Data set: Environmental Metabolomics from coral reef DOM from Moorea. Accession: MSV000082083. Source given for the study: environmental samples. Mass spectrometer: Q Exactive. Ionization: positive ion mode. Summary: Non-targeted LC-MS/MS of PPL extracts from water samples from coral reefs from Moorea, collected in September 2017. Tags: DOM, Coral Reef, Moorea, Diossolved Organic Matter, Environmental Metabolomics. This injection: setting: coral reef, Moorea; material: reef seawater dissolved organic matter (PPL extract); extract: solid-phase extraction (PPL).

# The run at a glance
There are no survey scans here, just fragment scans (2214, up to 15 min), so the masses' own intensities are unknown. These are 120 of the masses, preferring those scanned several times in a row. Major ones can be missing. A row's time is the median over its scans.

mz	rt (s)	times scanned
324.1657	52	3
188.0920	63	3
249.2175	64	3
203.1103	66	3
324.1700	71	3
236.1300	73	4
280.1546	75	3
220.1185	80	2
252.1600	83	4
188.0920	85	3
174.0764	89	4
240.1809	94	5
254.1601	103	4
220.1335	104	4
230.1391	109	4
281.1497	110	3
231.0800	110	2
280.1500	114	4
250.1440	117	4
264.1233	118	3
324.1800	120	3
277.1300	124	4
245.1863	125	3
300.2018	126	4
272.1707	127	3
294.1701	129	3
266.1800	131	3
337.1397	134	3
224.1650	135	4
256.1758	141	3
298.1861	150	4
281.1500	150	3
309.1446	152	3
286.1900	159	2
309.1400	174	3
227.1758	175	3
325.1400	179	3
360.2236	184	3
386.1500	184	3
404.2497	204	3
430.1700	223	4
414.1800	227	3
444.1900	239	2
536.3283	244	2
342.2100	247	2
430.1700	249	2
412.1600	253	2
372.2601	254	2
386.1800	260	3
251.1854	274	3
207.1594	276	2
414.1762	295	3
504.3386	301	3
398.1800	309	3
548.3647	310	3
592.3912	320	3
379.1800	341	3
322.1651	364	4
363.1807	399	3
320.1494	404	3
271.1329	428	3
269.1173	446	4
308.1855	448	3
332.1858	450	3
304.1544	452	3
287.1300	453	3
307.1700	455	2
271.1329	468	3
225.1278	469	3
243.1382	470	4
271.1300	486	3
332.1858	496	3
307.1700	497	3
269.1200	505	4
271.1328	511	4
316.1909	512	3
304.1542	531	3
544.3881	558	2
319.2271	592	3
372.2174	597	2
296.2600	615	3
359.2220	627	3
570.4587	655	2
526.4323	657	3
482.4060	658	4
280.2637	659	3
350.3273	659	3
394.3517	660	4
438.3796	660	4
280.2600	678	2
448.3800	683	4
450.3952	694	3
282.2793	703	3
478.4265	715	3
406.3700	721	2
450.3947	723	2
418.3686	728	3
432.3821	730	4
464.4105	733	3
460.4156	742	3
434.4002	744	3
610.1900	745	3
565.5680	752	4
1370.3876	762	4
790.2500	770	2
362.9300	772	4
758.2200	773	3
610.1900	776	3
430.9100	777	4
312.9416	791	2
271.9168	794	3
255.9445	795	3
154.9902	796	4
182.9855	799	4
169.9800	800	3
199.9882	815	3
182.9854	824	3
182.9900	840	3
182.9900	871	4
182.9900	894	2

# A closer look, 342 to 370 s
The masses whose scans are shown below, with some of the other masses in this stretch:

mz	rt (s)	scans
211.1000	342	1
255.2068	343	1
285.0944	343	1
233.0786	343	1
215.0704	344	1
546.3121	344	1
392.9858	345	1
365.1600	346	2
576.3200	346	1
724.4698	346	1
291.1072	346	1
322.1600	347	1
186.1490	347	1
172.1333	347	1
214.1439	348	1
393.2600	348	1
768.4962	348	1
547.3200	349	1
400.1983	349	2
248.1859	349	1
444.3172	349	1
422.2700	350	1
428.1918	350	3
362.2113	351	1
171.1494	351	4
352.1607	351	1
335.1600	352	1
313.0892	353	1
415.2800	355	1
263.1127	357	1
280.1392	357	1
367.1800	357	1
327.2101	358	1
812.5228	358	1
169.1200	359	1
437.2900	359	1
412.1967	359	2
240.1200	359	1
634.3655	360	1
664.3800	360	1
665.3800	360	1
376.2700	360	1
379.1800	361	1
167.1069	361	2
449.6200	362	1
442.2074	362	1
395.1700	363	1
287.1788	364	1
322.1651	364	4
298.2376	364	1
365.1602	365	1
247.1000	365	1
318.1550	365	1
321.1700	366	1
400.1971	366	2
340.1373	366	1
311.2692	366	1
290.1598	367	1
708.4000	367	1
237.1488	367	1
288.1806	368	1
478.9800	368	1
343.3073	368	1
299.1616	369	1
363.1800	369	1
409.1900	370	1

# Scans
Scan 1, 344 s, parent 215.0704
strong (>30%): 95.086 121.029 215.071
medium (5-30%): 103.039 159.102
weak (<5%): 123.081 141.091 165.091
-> Likely formula C13H10O3 ([M+H]+, ion C13H11O3+). Class: Benzene and substituted derivatives.
Annotated peaks: 121.029 = C7H5O2+ loss of C6H6O; 215.071 = C13H11O3+ (precursor)
Ranked candidates for C13H10O3 [M+H]+: Phenyl salicylate, O=C(Oc1ccccc1)c1ccccc1O 15%; 4,4'-Dihydroxybenzophenone, O=C(c1ccc(O)cc1)c1ccc(O)cc1 10%; 2,4'-Dihydroxybenzophenone, O=C(c1ccc(O)cc1)c1ccccc1O 5%; something else 70%

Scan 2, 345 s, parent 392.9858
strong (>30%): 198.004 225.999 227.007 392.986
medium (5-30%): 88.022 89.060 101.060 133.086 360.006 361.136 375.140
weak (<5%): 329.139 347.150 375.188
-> By mass alone: 133.086 C6H13O3+, 101.060 C5H9O2+, 89.060 C4H9O2+.

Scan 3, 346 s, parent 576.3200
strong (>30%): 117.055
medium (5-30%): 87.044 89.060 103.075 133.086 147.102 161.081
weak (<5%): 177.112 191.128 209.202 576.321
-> Likely formula C24H46O14 ([M+NH4]+, ion C24H50NO14+). Class: Carboxylic acids and derivatives.
Annotated peaks: 87.044 = C4H7O2+; 89.060 = C4H9O2+; 103.075 = C5H11O2+; 117.055 = C5H9O3+; 133.086 = C6H13O3+; 147.102 = C7H15O3+; 161.081 = C7H13O4+; 576.321 = C24H50NO14+ (precursor)
Ranked candidates for C24H46O14 [M+NH4]+: O=C(O)CCOCCOCCOCCOCCOCCOCCOCCOCCOCCOCCC(=O)O 24%; COC(=O)COCCOCCOCCOCCOCCOCCOCCOCCOCCOCC(=O)OC 22%; something else 54%

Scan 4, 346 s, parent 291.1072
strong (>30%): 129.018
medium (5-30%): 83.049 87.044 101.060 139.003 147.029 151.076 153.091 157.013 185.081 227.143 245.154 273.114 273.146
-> Best ion formula, uncertain: C12H19O8+. Class: Carboxylic acids and derivatives.
Annotated peaks: 83.049 = C5H7O+; 87.044 = C4H7O2+; 101.060 = C5H9O2+; 129.018 = C5H5O4+; 147.029 = C5H7O5+; 151.076 = C9H11O2+; 153.091 = C9H13O2+; 157.013 = C6H5O5+; 185.081 = C9H13O4+

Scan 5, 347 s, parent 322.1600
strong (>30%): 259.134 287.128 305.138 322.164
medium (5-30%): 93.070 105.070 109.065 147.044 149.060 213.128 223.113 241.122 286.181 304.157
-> By mass alone: 109.065 C7H9O+, 105.070 C8H9+, 93.070 C7H9+.

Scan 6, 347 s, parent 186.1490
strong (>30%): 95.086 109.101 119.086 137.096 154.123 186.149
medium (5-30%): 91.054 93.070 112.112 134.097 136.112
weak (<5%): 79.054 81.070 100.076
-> Ion formula C10H20NO2+; adduct and structure open.
Annotated peaks: 81.070 = C6H9+; 91.054 = C7H7+; 93.070 = C7H9+; 95.086 = C7H11+ loss of C3H9NO2; 100.076 = C5H10NO+ loss of C5H10O; 109.101 = C8H13+ loss of C2H7NO2; 112.112 = C7H14N+ loss of C3H6O2; 119.086 = C9H11+; 134.097 = C9H12N+; 136.112 = C9H14N+; 137.096 = C9H13O+; 154.123 = C9H16NO+ loss of CH4O; 186.149 = C10H20NO2+ (precursor)

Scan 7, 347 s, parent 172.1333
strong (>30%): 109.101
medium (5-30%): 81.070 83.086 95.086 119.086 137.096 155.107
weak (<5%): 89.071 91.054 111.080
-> Likely formula C9H14O2 ([M+NH4]+, ion C9H18NO2+).
Annotated peaks: 81.070 = C6H9+ loss of C3H9NO2; 83.086 = C6H11+ loss of C3H7NO2; 95.086 = C7H11+ loss of C2H7NO2; 109.101 = C8H13+ loss of CH5NO2; 119.086 = C9H11+ loss of 2 H2O + NH3; 137.096 = C9H13O+ loss of H2O + NH3; 155.107 = C9H15O2+ loss of NH3

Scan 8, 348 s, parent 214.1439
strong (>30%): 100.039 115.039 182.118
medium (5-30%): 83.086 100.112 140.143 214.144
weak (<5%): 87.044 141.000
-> Ion formula C11H20NO3+; adduct and structure open. Class: Fatty Acyls.
Annotated peaks: 83.086 = C6H11+; 100.039 = C4H6NO2+; 100.112 = C6H14N+; 115.039 = C5H7O3+ loss of C6H13N; 140.143 = C9H18N+ loss of C2H2O3; 182.118 = C10H16NO2+ loss of CH4O; 214.144 = C11H20NO3+ (precursor)

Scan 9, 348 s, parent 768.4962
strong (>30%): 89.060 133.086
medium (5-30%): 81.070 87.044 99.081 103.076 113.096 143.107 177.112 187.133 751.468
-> Likely formula C34H70O17 ([M+NH4]+, ion C34H74NO17+).
Annotated peaks: 81.070 = C6H9+; 87.044 = C4H7O2+; 89.060 = C4H9O2+; 99.081 = C6H11O+; 103.076 = C5H11O2+; 113.096 = C7H13O+; 133.086 = C6H13O3+; 143.107 = C8H15O2+; 177.112 = C8H17O4+; 187.133 = C10H19O3+; 751.468 = C34H71O17+ loss of NH3
Ranked candidates for C34H70O17 [M+NH4]+: CCC(CO)(COCCOCCOCCOCCOCCOCCOCCO)COCCOCCOCCOCCOCCOCCOCCO (in silico) 7%; CCC(COCCOCCOCCOCCO)(COCCOCCOCCOCCOCCO)COCCOCCOCCOCCOCCO (in silico) 4%; something else 89%

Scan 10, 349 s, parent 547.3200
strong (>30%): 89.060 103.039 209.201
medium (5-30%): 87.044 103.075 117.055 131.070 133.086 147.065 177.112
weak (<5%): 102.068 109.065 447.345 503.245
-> By mass alone: 133.086 C6H13O3+, 131.070 C6H11O3+, 117.055 C5H9O3+, 103.075 C5H11O2+, 103.039 C4H7O3+, 89.060 C4H9O2+, 87.044 C4H7O2+.

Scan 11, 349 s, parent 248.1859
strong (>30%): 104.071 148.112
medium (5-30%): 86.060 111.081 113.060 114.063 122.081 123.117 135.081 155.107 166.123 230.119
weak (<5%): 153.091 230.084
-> Ion formula C12H26NO4+; adduct and structure open.
Annotated peaks: 111.081 = C7H11O+; 113.060 = C6H9O2+; 123.117 = C9H15+; 135.081 = C9H11O+; 153.091 = C9H13O2+; 155.107 = C9H15O2+; 166.123 = C10H16NO+

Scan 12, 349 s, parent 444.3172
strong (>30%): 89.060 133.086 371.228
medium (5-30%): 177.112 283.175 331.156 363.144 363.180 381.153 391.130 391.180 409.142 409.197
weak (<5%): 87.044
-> Likely formula C20H42O9 ([M+NH4]+, ion C20H46NO9+). Class: Organooxygen compounds.
Annotated peaks: 87.044 = C4H7O2+; 89.060 = C4H9O2+; 133.086 = C6H13O3+; 177.112 = C8H17O4+; 283.175 = C12H27O7+; 371.228 = C16H35O9+ loss of C4H11N
Ranked candidates for C20H42O9 [M+NH4]+: CC(C)(C)OCCOCCOCCOCCOCCOCCOCCOCCO 36%; CCC(C)OCCOCCOCCOCCOCCOCCOCCOCCO 6%; something else 58%

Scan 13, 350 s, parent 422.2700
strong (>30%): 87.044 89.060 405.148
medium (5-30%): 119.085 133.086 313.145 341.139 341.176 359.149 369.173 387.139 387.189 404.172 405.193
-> By mass alone: 133.086 C6H13O3+, 119.085 C9H11+, 89.060 C4H9O2+, 87.044 C4H7O2+.

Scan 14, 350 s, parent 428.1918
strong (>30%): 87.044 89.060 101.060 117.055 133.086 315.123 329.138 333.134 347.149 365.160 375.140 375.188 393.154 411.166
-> Likely formula C20H26O9 ([M+NH4]+, ion C20H30NO9+).
Annotated peaks: 87.044 = C4H7O2+; 89.060 = C4H9O2+; 101.060 = C5H9O2+; 117.055 = C5H9O3+; 133.086 = C6H13O3+; 315.123 = C18H19O5+; 329.138 = C19H21O5+; 333.134 = C18H21O6+; 347.149 = C19H23O6+; 365.160 = C19H25O7+ loss of CH5NO2; 393.154 = C20H25O8+ loss of H2O + NH3; 411.166 = C20H27O9+ loss of NH3

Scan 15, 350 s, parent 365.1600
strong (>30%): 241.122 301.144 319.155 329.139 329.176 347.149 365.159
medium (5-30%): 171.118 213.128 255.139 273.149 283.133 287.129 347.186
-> Ion formula C19H25O7+; adduct and structure open.
Annotated peaks: 171.118 = C13H15+; 213.128 = C15H17O+; 241.122 = C16H17O2+; 255.139 = C17H19O2+; 273.149 = C17H21O3+ loss of C2H4O4; 283.133 = C18H19O3+; 287.129 = C17H19O4+ loss of C2H6O3; 301.144 = C18H21O4+ loss of CH2O2 + H2O; 319.155 = C18H23O5+ loss of CH2O2; 329.139 = C19H21O5+ loss of 2 H2O; 347.149 = C19H23O6+ loss of H2O; 365.159 = C19H25O7+ (precursor)

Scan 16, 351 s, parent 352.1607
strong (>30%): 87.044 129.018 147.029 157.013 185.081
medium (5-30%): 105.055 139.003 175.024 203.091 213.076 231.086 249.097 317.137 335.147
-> Likely formula C14H22O9 ([M+NH4]+, ion C14H26NO9+).
Annotated peaks: 87.044 = C4H7O2+; 105.055 = C4H9O3+; 129.018 = C5H5O4+; 147.029 = C5H7O5+; 157.013 = C6H5O5+; 175.024 = C6H7O6+; 185.081 = C9H13O4+; 203.091 = C9H15O5+; 231.086 = C10H15O6+; 249.097 = C10H17O7+

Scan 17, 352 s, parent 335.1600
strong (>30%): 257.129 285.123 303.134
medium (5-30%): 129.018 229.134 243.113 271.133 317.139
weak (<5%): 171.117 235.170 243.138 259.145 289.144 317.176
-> Likely formula C17H22N2O5 ([M+H]+, ion C17H23N2O5+).
Annotated peaks: 129.018 = C5H5O4+; 229.134 = C14H17N2O+; 235.170 = C15H23O2+ loss of C2N2O3; 243.113 = C14H15N2O2+ loss of C3H8O3; 257.129 = C15H17N2O2+ loss of C2H6O3; 259.145 = C15H19N2O2+ loss of C2H4O3; 285.123 = C16H17N2O3+; 303.134 = C16H19N2O4+ loss of CH4O

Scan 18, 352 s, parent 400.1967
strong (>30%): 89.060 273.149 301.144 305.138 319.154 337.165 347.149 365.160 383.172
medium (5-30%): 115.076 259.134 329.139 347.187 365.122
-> Likely formula C19H26O8 ([M+NH4]+, ion C19H30NO8+).
Annotated peaks: 89.060 = C4H9O2+; 115.076 = C6H11O2+; 259.134 = C16H19O3+; 273.149 = C17H21O3+; 301.144 = C18H21O4+; 305.138 = C17H21O5+; 319.154 = C18H23O5+; 329.139 = C19H21O5+; 337.165 = C18H25O6+ loss of CH5NO2; 347.149 = C19H23O6+ loss of 2 H2O + NH3; 365.160 = C19H25O7+ loss of H2O + NH3; 383.172 = C19H27O8+ loss of NH3

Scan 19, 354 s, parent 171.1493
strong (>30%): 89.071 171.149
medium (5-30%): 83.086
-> Likely formula C9H18N2O ([M+H]+, ion C9H19N2O+).
Annotated peaks: 83.086 = C6H11+ loss of C3H8N2O; 89.071 = C3H9N2O+ loss of C6H10; 171.149 = C9H19N2O+ (precursor)
Ranked candidates for C9H18N2O [M+H]+: 2-amino-N-cyclohexylpropanamide, CC(N)C(=O)NC1CCCCC1 8%; 2-(methylamino)-N-(1-methylcyclopentyl)acetamide, CNCC(=O)NC1(C)CCCC1 4%; 1-Cyclohexyl-3-ethylurea, CCNC(=O)NC1CCCCC1 4%; something else 84%

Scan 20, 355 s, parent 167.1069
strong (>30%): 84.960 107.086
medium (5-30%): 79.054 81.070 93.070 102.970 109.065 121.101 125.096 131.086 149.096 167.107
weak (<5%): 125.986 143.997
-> Likely formula C10H14O2 ([M+H]+, ion C10H15O2+). Much of the strong signal is not assigned to this ion.

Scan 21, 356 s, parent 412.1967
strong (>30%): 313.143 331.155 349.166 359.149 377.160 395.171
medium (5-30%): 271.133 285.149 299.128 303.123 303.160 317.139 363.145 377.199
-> Likely formula C20H26O8 ([M+NH4]+, ion C20H30NO8+).
Annotated peaks: 271.133 = C17H19O3+; 285.149 = C18H21O3+; 299.128 = C18H19O4+; 303.123 = C17H19O5+; 303.160 = C18H23O4+; 313.143 = C19H21O4+; 317.139 = C18H21O5+; 331.155 = C19H23O5+; 349.166 = C19H25O6+ loss of CH5NO2; 359.149 = C20H23O6+ loss of 2 H2O + NH3; 363.145 = C19H23O7+; 377.160 = C20H25O7+ loss of H2O + NH3; 395.171 = C20H27O8+ loss of NH3

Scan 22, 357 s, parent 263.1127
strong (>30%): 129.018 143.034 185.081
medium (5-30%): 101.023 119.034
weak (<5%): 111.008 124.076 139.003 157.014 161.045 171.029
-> Likely formula C11H18O7 ([M+H]+, ion C11H19O7+). Class: Carboxylic acids and derivatives.
Annotated peaks: 101.023 = C4H5O3+; 119.034 = C4H7O4+; 129.018 = C5H5O4+; 143.034 = C6H7O4+; 185.081 = C9H13O4+ loss of C2H6O3
Ranked candidates for C11H18O7 [M+H]+: CCCCOC(=O)CC(O)(CC(=O)OC)C(=O)O (in silico) 5%; CCCCOC(=O)CC(O)(CC(=O)O)C(=O)OC (in silico) 4%; CCCOC(=O)CC(O)(CC(=O)OC)C(=O)OC 3%; something else 88%

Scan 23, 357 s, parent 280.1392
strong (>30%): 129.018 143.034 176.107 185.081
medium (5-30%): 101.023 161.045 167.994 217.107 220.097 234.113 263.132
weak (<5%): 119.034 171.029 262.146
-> Appears at about the same time as scan 22, and the two masses fit one molecule, C11H18O7, as [M+H]+ there and [M+NH4]+ here. So this ion is probably C11H22NO7+.
Annotated peaks: 101.023 = C4H5O3+; 119.034 = C4H7O4+; 129.018 = C5H5O4+; 143.034 = C6H7O4+; 161.045 = C6H9O5+; 185.081 = C9H13O4+; 217.107 = C10H17O5+ loss of CH5NO2
Ranked candidates for C11H18O7 [M+NH4]+: CCCCOC(=O)CC(O)(CC(=O)OC)C(=O)O (in silico) 7%; CCCCOC(=O)CC(O)(CC(=O)O)C(=O)OC (in silico) 6%; something else 87%

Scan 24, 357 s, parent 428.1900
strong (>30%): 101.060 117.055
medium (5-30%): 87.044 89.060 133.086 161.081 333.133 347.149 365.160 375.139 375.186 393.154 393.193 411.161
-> Likely formula C20H26O9 ([M+NH4]+, ion C20H30NO9+). This scan alone may not settle the call.
Annotated peaks: 87.044 = C4H7O2+; 89.060 = C4H9O2+; 101.060 = C5H9O2+; 117.055 = C5H9O3+; 133.086 = C6H13O3+; 161.081 = C7H13O4+; 333.133 = C18H21O6+; 347.149 = C19H23O6+; 365.160 = C19H25O7+ loss of CH5NO2; 393.154 = C20H25O8+ loss of H2O + NH3

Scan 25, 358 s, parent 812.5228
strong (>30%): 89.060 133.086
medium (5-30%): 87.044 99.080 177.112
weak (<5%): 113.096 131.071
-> Likely formula C36H74O18 ([M+NH4]+, ion C36H78NO18+). Class: Organooxygen compounds.
Annotated peaks: 87.044 = C4H7O2+; 89.060 = C4H9O2+; 99.080 = C6H11O+; 133.086 = C6H13O3+; 177.112 = C8H17O4+

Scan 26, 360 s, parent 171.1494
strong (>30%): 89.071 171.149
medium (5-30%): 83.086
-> Likely formula C9H18N2O ([M+H]+, ion C9H19N2O+).
Annotated peaks: 83.086 = C6H11+ loss of C3H8N2O; 89.071 = C3H9N2O+ loss of C6H10; 171.149 = C9H19N2O+ (precursor)
Ranked candidates for C9H18N2O [M+H]+: 3-Cyclohexyl-1,1-dimethylurea, CN(C)C(=O)NC1CCCCC1 14%; 1-Cyclohexyl-3-ethylurea, CCNC(=O)NC1CCCCC1 5%; something else 81%

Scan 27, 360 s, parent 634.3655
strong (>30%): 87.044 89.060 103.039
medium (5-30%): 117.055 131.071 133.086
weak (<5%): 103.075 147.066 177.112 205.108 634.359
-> Likely formula C27H52O15 ([M+NH4]+, ion C27H56NO15+). This scan alone may not settle the call.
Annotated peaks: 87.044 = C4H7O2+; 89.060 = C4H9O2+; 103.039 = C4H7O3+; 117.055 = C5H9O3+; 131.071 = C6H11O3+; 133.086 = C6H13O3+; 177.112 = C8H17O4+; 634.359 = C27H56NO15+ (precursor)
Ranked candidates for C27H52O15 [M+NH4]+: COC(=O)CCOCCOCCOCCOCCOCCOCCOCCOCCOCCOCCOCCC(=O)O 17%; COC(=O)CCOCCOCCOCCOCCOCCOCCOCCOCCOCCOCCOCC(=O)OC 14%; CC(=O)OCCOCCOCCOCCOCCOCCOCCOCCOCCOCCOCCOCCC(=O)O 5%; something else 64%

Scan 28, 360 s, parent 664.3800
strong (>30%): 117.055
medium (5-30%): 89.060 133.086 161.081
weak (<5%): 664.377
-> By mass alone: 161.081 C7H13O4+, 133.086 C6H13O3+, 117.055 C5H9O3+, 89.060 C4H9O2+.

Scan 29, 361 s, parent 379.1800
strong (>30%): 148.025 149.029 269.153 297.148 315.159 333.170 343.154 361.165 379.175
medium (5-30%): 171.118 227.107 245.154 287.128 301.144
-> Reads as calcium adduct ion (CaC16H34NO4Cl+).

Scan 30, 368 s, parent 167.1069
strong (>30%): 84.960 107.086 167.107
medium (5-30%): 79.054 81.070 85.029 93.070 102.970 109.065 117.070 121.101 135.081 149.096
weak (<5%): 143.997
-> Likely formula C10H14O2 ([M+H]+, ion C10H15O2+).
Annotated peaks: 79.054 = C6H7+ loss of C4H8O2; 81.070 = C6H9+ loss of C4H6O2; 85.029 = C4H5O2+ loss of C6H10; 93.070 = C7H9+ loss of C3H6O2; 107.086 = C8H11+ loss of C2H4O2; 109.065 = C7H9O+ loss of C3H6O; 117.070 = C9H9+; 121.101 = C9H13+ loss of CH2O2; 135.081 = C9H11O+ loss of CH4O; 149.096 = C10H13O+ loss of H2O; 167.107 = C10H15O2+ (precursor)
Ranked candidates for C10H14O2 [M+H]+: methyl 3-cyclohexylprop-2-ynoate, COC(=O)C#CC1CCCCC1 7%; 3-methoxy-3a,4,5,6,7,7a-hexahydroinden-1-one, COC1=CC(=O)C2CCCCC12 6%; something else 87%

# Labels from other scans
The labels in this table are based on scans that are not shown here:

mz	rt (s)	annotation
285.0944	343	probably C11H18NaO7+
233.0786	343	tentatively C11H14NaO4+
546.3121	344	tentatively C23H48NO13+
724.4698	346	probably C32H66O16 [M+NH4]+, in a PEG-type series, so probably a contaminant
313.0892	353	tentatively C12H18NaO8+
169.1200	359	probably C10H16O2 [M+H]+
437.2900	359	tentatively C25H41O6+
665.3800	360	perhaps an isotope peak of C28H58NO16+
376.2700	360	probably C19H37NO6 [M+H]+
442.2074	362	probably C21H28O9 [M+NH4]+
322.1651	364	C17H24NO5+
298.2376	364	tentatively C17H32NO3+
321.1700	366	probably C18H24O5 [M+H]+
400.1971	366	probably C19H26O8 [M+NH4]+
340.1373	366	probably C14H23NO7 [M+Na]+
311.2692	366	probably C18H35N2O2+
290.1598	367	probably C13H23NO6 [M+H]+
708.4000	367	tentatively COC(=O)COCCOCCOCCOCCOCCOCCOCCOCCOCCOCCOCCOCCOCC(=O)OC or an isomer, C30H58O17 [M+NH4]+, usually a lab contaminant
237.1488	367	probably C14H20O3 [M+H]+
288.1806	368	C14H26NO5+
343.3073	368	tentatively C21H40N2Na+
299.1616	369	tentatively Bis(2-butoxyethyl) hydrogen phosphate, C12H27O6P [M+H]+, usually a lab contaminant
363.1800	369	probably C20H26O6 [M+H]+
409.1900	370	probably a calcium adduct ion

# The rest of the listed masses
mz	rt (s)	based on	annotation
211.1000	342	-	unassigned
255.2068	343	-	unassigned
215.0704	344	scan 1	probably C13H10O3 [M+H]+
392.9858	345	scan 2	unassigned
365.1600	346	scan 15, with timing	probably [M+H-H2O]+ of the molecule that gives 400.1983 (C19H26O8)
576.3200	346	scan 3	probably C24H46O14 [M+NH4]+
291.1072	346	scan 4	tentatively C12H19O8+
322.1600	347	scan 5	unassigned
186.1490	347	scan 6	C10H20NO2+
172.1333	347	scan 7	probably C9H14O2 [M+NH4]+
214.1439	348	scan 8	C11H20NO3+
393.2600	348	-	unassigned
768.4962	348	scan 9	probably C34H70O17 [M+NH4]+, in a PEG-type series, so probably a contaminant
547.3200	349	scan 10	unassigned
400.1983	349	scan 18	probably C19H26O8 [M+NH4]+
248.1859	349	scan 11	C12H26NO4+
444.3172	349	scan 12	probably C20H42O9 [M+NH4]+
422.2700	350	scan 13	unassigned
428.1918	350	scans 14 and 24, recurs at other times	probably C20H26O9 [M+NH4]+ (perhaps background, or a peak's tail)
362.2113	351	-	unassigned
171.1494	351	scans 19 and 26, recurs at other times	probably C9H18N2O [M+H]+ (perhaps background, or a peak's tail)
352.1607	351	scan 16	probably C14H22O9 [M+NH4]+
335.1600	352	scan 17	probably C17H22N2O5 [M+H]+
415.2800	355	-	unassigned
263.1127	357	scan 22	probably C11H18O7 [M+H]+
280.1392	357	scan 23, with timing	probably [M+NH4]+ of the molecule that gives 263.1127 (C11H18O7)
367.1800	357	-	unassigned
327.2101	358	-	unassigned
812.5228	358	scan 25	probably C36H74O18 [M+NH4]+, in a PEG-type series, so probably a contaminant
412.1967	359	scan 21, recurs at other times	probably C20H26O8 [M+NH4]+ (perhaps background, or a peak's tail)
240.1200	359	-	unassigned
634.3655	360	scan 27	probably C27H52O15 [M+NH4]+
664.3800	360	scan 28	unassigned
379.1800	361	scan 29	probably a calcium adduct ion
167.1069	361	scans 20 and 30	probably C10H14O2 [M+H]+ (the spectrum may be mixed)
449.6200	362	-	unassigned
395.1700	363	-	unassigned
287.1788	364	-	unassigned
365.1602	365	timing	probably [M+H-H2O]+ of the molecule that gives 400.1971 (C19H26O8)
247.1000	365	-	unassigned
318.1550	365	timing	probably [M+H]+ of the molecule that gives 340.1373 (C14H23NO7)
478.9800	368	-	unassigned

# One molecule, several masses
- At 349 s, 2 masses probably come from one molecule, C19H26O8: 400.1983 [M+NH4]+ and 365.1600 [M+H-H2O]+.
- At 357 s, 2 masses probably come from one molecule, C11H18O7: 263.1127 [M+H]+ and 280.1392 [M+NH4]+.
- At 366 s, 2 masses probably come from one molecule, C19H26O8: 400.1971 [M+NH4]+ and 365.1602 [M+H-H2O]+.
- At 366 s, 2 masses probably come from one molecule, C14H23NO7: 340.1373 [M+Na]+ and 318.1550 [M+H]+.